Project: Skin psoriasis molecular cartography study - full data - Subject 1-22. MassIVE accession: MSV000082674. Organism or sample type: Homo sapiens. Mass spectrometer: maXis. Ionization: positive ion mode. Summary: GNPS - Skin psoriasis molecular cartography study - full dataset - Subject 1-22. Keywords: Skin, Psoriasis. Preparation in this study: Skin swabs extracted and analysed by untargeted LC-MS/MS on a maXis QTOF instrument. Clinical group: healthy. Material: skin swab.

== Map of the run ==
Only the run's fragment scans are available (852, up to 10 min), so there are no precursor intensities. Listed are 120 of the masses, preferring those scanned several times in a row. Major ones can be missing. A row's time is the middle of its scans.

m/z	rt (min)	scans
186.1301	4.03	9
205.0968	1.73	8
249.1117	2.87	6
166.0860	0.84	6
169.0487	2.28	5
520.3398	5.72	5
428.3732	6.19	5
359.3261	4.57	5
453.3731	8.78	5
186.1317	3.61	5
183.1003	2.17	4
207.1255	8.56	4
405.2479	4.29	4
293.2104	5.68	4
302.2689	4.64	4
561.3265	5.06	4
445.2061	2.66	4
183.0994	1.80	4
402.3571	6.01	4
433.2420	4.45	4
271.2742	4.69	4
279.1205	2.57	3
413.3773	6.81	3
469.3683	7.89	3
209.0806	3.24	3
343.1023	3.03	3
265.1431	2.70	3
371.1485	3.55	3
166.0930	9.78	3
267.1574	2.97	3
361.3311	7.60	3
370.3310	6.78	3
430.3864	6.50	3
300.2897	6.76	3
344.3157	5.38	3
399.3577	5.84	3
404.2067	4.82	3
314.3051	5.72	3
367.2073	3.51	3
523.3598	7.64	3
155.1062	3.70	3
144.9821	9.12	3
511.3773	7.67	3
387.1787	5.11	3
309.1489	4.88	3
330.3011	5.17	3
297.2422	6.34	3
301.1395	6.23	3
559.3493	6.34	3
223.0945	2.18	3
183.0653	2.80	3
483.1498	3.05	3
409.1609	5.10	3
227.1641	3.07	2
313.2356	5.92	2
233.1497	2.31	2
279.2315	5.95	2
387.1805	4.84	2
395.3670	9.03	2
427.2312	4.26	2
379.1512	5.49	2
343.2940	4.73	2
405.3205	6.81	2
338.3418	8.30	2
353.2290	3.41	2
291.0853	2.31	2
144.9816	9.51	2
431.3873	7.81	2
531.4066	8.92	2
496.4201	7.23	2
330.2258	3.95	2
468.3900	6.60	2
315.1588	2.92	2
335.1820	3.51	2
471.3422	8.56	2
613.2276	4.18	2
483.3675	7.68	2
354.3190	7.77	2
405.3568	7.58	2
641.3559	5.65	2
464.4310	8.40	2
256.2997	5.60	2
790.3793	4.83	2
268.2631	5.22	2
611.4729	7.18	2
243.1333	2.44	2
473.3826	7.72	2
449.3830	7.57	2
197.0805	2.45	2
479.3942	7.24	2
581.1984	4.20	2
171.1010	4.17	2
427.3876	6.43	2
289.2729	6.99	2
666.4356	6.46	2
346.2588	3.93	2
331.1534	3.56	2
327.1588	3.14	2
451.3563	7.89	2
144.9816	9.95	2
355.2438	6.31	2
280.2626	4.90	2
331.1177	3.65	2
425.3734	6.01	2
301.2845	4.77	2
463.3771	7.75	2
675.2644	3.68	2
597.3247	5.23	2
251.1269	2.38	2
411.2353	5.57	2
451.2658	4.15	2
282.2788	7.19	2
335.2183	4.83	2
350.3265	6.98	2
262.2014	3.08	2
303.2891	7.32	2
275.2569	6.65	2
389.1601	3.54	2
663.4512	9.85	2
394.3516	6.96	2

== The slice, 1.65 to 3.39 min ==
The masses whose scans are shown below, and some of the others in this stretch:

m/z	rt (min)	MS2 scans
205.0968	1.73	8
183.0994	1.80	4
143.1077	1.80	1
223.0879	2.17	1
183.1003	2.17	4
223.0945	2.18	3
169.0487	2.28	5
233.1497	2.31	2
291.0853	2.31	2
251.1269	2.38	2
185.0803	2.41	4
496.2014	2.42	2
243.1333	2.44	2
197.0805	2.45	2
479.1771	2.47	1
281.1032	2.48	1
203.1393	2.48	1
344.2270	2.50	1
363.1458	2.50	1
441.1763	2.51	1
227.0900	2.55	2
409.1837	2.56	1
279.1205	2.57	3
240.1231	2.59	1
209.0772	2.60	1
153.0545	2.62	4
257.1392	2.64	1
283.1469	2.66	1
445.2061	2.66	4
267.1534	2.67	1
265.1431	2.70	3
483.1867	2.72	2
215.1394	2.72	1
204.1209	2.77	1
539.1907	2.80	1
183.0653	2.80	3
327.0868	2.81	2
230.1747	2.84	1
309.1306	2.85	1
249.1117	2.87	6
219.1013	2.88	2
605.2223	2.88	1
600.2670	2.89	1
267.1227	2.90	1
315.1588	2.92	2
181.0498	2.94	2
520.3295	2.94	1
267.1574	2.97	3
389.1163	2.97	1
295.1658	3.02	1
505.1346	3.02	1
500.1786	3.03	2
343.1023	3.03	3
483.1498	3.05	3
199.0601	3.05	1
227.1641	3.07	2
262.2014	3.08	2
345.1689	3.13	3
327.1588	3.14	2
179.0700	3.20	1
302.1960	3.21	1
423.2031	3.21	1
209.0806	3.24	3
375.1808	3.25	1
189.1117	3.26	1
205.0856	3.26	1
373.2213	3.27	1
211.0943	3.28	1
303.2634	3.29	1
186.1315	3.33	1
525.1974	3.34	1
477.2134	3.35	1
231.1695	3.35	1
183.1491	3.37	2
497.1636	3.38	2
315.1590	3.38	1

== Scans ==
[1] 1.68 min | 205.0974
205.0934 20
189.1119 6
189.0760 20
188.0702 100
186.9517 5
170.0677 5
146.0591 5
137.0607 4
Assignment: [M+H]+ of C11H12N2O2, probably Tryptophan, NC(Cc1c[nH]c2ccccc12)C(=O)O. Class: Indoles and derivatives.
Chance of each structure for C11H12N2O2 [M+H]+:
  Tryptophan, NC(Cc1c[nH]c2ccccc12)C(=O)O 0.77
  not listed 0.23
Annotated peaks:
  137.0607: C8H9O2+ loss of C3H4N2
  146.0591: C9H8NO+ loss of C2H5NO
  188.0702: C11H10NO2+ loss of NH3

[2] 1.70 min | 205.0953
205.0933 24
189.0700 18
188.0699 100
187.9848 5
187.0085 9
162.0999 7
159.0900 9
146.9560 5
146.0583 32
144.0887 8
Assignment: [M+H]+ of C11H12N2O2, probably Tryptophan, NC(Cc1c[nH]c2ccccc12)C(=O)O. This scan alone may not settle the call.
Chance of each structure for C11H12N2O2 [M+H]+:
  Tryptophan, NC(Cc1c[nH]c2ccccc12)C(=O)O 0.72
  not listed 0.28
Annotated peaks:
  188.0699: C11H10NO2+ loss of NH3

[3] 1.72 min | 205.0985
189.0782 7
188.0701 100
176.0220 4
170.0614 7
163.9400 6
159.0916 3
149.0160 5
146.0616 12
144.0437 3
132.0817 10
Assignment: [M+H]+ of C11H12N2O2, probably Tryptophan, NC(Cc1c[nH]c2ccccc12)C(=O)O.
Chance of each structure for C11H12N2O2 [M+H]+:
  Tryptophan, NC(Cc1c[nH]c2ccccc12)C(=O)O 0.81
  not listed 0.19
Annotated peaks:
  132.0817: C9H10N+ (*Cc1c[nH]c2ccccc12)
  188.0701: C11H10NO2+ loss of NH3

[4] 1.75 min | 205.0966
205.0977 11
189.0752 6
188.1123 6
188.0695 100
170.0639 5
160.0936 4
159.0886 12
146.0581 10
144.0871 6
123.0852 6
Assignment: [M+H]+ of C11H12N2O2, probably Tryptophan, NC(Cc1c[nH]c2ccccc12)C(=O)O. This scan alone may not settle the call.
Chance of each structure for C11H12N2O2 [M+H]+:
  Tryptophan, NC(Cc1c[nH]c2ccccc12)C(=O)O 0.71
  not listed 0.29
Annotated peaks:
  188.0695: C11H10NO2+ loss of NH3
  205.0977: C11H13N2O2+ precursor

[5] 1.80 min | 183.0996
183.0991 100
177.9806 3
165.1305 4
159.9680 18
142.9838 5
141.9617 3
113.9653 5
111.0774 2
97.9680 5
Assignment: Likely inorganic or metal-containing ion.

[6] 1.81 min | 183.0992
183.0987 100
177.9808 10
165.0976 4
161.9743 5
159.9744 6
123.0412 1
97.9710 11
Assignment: Best ion formula, uncertain: C8H16NaO3+. This scan alone may not settle the call.

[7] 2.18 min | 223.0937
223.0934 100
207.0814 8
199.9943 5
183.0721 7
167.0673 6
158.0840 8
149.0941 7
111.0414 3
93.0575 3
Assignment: Best ion formula, uncertain: C10H16NaO4+. This scan alone may not settle the call.

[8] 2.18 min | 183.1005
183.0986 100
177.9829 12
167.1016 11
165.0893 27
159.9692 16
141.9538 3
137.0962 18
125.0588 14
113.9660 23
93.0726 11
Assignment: Precursor loses H2O to 165.0893, CH2O2 to 137.0962. No formula scored well. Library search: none.

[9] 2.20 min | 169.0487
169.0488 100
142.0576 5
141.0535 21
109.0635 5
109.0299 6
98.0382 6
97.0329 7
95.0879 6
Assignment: C8H9O4+; most likely C8H8O4 as [M+H]+. No structure assigned.

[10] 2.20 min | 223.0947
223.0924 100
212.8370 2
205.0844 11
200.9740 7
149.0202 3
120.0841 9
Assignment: Best ion formula, uncertain: C10H16NaO4+. This scan alone may not settle the call.

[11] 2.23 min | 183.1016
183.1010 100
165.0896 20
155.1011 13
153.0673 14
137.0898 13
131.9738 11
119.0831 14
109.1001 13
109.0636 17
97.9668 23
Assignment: C10H15O3+; most likely C10H14O3 as [M+H]+. No structure assigned.

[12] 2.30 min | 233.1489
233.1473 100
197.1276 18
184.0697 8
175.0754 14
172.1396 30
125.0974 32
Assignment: Best ion formula, uncertain: C10H21N2O4+. Another ion of the same compound would help confirm this.

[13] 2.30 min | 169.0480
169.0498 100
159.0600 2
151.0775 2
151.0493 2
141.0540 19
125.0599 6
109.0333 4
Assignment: C8H9O4+; most likely C8H8O4 as [M+H]+. No structure assigned. This scan alone may not settle the call.
Chance of each structure for C8H8O4 [M+H]+:
  2,6-Dimethoxyquinone, COC1=CC(=O)C=C(OC)C1=O 0.34
  3-methoxy-5-methylcyclohex-5-ene-1,2,4-trione, COC1C(=O)C(=O)C=C(C)C1=O 0.08
  (2-hydroxy-4-methoxyphenyl) formate, COc1ccc(OC=O)c(O)c1 0.05
  not listed 0.53
Annotated peaks:
  125.0599: C7H9O2+ loss of CO2
  141.0540: C7H9O3+ loss of CO
  169.0498: C8H9O4+ precursor

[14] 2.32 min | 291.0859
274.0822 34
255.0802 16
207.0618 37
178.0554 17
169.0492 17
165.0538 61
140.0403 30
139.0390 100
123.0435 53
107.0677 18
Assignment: No formula scored well. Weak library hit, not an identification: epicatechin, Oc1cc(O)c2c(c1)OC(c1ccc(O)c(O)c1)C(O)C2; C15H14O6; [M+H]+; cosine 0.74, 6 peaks.

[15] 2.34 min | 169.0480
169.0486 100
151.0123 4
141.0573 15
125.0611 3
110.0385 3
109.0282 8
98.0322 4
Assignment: Best ion formula, uncertain: C8H9O4+. This scan alone may not settle the call.

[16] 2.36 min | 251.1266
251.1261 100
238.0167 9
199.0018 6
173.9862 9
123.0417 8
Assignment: Best ion formula, uncertain: C12H20NaO4+. This scan alone may not settle the call.

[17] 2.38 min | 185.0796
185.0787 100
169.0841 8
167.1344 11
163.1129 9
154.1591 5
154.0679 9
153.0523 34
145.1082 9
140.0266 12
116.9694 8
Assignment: Precursor loses CH4O to 153.0523. No formula scored well. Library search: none.

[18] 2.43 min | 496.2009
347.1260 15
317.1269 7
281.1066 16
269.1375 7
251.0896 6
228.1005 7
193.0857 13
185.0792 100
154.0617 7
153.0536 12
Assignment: C20H34NO13+; most likely C20H30O13 as [M+NH4]+. No structure assigned.

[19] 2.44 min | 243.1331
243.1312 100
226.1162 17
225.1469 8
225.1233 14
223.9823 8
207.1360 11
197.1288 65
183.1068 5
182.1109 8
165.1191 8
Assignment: Precursor loses H2O to 225.1233, CH2O2 to 197.1288. Tentative formulas, best first: C11H19N2O4+ 0.73. If right, neutral C11H18N2O4, [M+H]+. If C11H19N2O4+: fragments: 225.1233 C11H17N2O3+, 197.1288 C10H17N2O2+. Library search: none.

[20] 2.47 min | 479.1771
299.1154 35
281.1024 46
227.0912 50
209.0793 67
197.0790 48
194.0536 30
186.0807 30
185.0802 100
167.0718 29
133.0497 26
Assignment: Elutes with scan 18, and together they fit one molecule, C20H30O13, as [M+NH4]+ there and [M+H]+ here. [M+H]+ of C20H30O13; probably Kelampayoside A, COc1cc(OC2OC(COC3OCC(O)(CO)C3O)C(O)C(O)C2O)cc(OC)c1OC or a near isomer. Class: Organooxygen compounds.
Chance of each structure for C20H30O13 [M+H]+:
  Kelampayoside A, COc1cc(OC2OC(COC3OCC(O)(CO)C3O)C(O)C(O)C2O)cc(OC)c1OC 0.23
  COc1cc(OC2OC(COC3OCC(O)C(O)C3O)C(O)C(O)C2O)cc(OC)c1OC 0.03
  not listed 0.74
Annotated peaks:
  133.0497: C5H9O4+
  185.0802: C9H13O4+
  209.0793: C11H13O4+
  227.0912: C11H15O5+
  281.1024: C14H17O6+ loss of C6H14O7

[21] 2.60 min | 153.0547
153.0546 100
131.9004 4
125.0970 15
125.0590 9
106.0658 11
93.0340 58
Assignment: C8H9O3+; most likely C8H8O3 as [M+H]+. No structure assigned.
Chance of each structure for C8H8O3 [M+H]+:
  (5-methylidene-4-oxocyclopent-2-en-1-yl) acetate, C=C1C(=O)C=CC1OC(C)=O 0.14
  3-ethynyl-2,5-dimethoxyfuran, C#Cc1cc(OC)oc1OC 0.04
  3-Methoxy-2,5-toluquinone, COC1=CC(=O)C=C(C)C1=O 0.04
  not listed 0.78
Annotated peaks:
  93.0340: C6H5O+ loss of C2H4O2
  125.0590: C7H9O2+ loss of CO
  153.0546: C8H9O3+ precursor

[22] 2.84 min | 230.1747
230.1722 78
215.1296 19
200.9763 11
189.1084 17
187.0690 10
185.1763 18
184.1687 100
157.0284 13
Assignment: Precursor loses CH2O2 to 184.1687. Tentative formulas, best first: C12H24NO3+ 0.65. If right, neutral C12H23NO3, [M+H]+. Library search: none.

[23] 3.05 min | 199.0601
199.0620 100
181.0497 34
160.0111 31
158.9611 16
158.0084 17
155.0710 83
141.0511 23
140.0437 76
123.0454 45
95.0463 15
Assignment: Precursor loses H2O to 181.0497, CO2 to 155.0710. No formula scored well. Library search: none.

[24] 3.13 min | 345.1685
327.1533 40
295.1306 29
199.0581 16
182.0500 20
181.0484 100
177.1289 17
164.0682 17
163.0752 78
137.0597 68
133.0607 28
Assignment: C20H25O5+; most likely C20H24O5 as [M+H]+. No structure assigned.

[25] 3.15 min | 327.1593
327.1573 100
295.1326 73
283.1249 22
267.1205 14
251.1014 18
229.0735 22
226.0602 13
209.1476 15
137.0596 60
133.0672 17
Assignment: C20H23O4+; most likely C20H22O4 as [M+H]+. No structure assigned.

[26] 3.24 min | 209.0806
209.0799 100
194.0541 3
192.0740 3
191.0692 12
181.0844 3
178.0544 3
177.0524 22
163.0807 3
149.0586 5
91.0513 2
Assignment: The ion is C11H13O4+. This scan alone may not settle the call.

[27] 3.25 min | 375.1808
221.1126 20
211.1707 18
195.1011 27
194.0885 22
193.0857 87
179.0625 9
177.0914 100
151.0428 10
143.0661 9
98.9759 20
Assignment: The ion is C21H27O6+. This scan alone may not settle the call.
Chance of each structure for C21H26O6 [M+H]+:
  C=CCc1cc(OC)c(OC(C)C(O)c2ccc(O)c(OC)c2)c(OC)c1 0.17
  not listed 0.83
Annotated peaks:
  177.0914: C11H13O2+ loss of C10H14O4
  193.0857: C11H13O3+ loss of C10H14O3
  195.1011: C11H15O3+ loss of C10H12O3
  211.1707: C13H23O2+ loss of C8H4O4

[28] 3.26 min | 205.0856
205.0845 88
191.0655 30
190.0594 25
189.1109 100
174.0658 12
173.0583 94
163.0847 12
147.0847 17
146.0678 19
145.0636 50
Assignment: Best ion formula, uncertain: C12H13O3+.

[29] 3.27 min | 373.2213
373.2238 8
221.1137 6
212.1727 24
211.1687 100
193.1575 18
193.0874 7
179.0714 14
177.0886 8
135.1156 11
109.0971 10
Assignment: Tentatively CC1=C(CCC(C)OC2OC(CO)C(O)C(O)C2O)C(C)(C)CC(=O)C1 or a related isomer (C19H32O7, [M+H]+).
Annotated peaks:
  135.1156: C10H15+
  179.0714: C10H11O3+
  193.1575: C13H21O+ loss of C6H12O6
  211.1687: C13H23O2+ loss of C6H10O5
  373.2238: C19H33O7+ precursor

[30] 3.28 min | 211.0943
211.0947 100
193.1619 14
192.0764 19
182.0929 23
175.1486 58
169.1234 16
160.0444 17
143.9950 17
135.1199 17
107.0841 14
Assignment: Best ion formula, uncertain: C9H16NaO4+. This scan alone may not settle the call.

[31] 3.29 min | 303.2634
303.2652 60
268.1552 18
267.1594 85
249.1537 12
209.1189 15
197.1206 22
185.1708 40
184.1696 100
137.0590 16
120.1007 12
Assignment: Best ion formula, uncertain: C16H35N2O3+. This scan alone may not settle the call. Some main peaks are unassigned, so the spectrum may be mixed.

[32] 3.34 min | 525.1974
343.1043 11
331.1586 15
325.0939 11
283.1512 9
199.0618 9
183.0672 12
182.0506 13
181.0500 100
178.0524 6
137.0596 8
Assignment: Best ion formula, uncertain: C25H33O12+.
Annotated peaks:
  137.0596: C8H9O2+
  181.0500: C9H9O4+
  325.0939: C15H17O8+
  343.1043: C15H19O9+ loss of C10H14O3

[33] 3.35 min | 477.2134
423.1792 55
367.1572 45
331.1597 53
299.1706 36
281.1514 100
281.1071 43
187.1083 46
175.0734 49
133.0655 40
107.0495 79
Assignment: Best ion formula, uncertain: C25H33O9+. This scan alone may not settle the call. Some main peaks are unassigned, so the spectrum may be mixed.

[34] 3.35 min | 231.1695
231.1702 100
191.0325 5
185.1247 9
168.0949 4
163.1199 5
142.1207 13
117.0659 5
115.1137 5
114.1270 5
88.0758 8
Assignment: Best ion formula, uncertain: C11H23N2O3+. This scan alone may not settle the call.

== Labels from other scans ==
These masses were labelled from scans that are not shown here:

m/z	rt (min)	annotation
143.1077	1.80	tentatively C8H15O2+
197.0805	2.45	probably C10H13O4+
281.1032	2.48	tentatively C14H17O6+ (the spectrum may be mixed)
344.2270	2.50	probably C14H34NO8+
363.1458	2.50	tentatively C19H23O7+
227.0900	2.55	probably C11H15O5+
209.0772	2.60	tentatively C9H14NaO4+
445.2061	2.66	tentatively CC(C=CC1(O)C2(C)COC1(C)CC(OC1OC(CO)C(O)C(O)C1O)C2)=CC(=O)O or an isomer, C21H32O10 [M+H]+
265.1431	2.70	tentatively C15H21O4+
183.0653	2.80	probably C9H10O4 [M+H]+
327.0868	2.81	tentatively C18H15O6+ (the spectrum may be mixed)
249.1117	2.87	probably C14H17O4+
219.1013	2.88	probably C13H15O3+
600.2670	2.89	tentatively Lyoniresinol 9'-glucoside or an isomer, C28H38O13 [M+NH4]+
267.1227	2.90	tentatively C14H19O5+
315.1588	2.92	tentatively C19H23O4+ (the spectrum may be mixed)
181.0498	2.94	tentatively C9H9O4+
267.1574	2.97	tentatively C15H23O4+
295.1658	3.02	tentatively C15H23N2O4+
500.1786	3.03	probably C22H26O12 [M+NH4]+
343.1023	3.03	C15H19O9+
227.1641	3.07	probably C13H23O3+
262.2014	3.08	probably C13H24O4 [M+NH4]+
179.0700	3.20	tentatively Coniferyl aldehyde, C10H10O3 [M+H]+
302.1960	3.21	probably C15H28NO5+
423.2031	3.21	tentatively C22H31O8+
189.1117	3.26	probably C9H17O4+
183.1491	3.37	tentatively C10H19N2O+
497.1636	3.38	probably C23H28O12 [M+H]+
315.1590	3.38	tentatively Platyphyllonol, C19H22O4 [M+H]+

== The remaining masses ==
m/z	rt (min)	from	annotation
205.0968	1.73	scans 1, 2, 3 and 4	likely Tryptophan, C11H12N2O2 [M+H]+
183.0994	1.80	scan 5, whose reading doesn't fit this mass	unassigned
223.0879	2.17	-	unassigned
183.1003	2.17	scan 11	probably C10H14O3 [M+H]+
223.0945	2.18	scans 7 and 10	tentatively C10H16NaO4+
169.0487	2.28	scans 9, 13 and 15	probably C8H8O4 [M+H]+
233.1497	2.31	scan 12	tentatively C10H21N2O4+
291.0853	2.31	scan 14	unassigned
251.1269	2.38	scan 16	tentatively C12H20NaO4+
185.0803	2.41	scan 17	unassigned
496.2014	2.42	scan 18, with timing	probably [M+NH4]+ of the molecule that gives 479.1771 (likely Kelampayoside A or an isomer)
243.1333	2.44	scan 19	unassigned
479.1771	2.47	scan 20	likely Kelampayoside A or an isomer, C20H30O13 [M+H]+
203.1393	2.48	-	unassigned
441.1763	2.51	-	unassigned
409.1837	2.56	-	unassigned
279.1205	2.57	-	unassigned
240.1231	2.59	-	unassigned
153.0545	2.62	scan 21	probably C8H8O3 [M+H]+
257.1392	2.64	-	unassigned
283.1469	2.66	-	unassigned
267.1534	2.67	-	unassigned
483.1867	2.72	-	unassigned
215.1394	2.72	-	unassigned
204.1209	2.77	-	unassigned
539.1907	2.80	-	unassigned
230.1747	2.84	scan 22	unassigned
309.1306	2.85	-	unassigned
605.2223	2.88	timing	probably [M+Na]+ of the molecule that gives 600.2670 (tentatively Lyoniresinol 9'-glucoside or an isomer)
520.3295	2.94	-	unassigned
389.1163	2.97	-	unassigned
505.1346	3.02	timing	probably [M+Na]+ of the molecule that gives 500.1786 (C22H26O12)
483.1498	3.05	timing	probably [M+H]+ of the molecule that gives 500.1786 (C22H26O12)
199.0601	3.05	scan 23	unassigned
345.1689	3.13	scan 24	probably C20H24O5 [M+H]+
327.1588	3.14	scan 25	probably C20H22O4 [M+H]+
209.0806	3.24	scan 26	probably C11H13O4+
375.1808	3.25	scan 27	probably C21H27O6+
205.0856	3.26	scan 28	tentatively C12H13O3+
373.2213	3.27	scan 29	tentatively CC1=C(CCC(C)OC2OC(CO)C(O)C(O)C2O)C(C)(C)CC(=O)C1 or an isomer, C19H32O7 [M+H]+
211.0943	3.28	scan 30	tentatively C9H16NaO4+
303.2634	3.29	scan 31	tentatively C16H35N2O3+ (the spectrum may be mixed)
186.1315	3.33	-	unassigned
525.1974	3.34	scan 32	tentatively C25H33O12+
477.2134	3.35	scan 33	tentatively C25H33O9+ (the spectrum may be mixed)
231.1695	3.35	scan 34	tentatively C11H23N2O3+

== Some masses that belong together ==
- At 2.47 min, 2 masses probably come from one molecule, likely Kelampayoside A or an isomer (C20H30O13): 479.1771 [M+H]+ and 496.2014 [M+NH4]+.
- At 2.89 min, 2 masses probably come from one molecule, tentatively Lyoniresinol 9'-glucoside or an isomer (C28H38O13): 600.2670 [M+NH4]+ and 605.2223 [M+Na]+.
- At 3.03 min, 3 masses probably come from one molecule, C22H26O12: 500.1786 [M+NH4]+, 483.1498 [M+H]+ and 505.1346 [M+Na]+.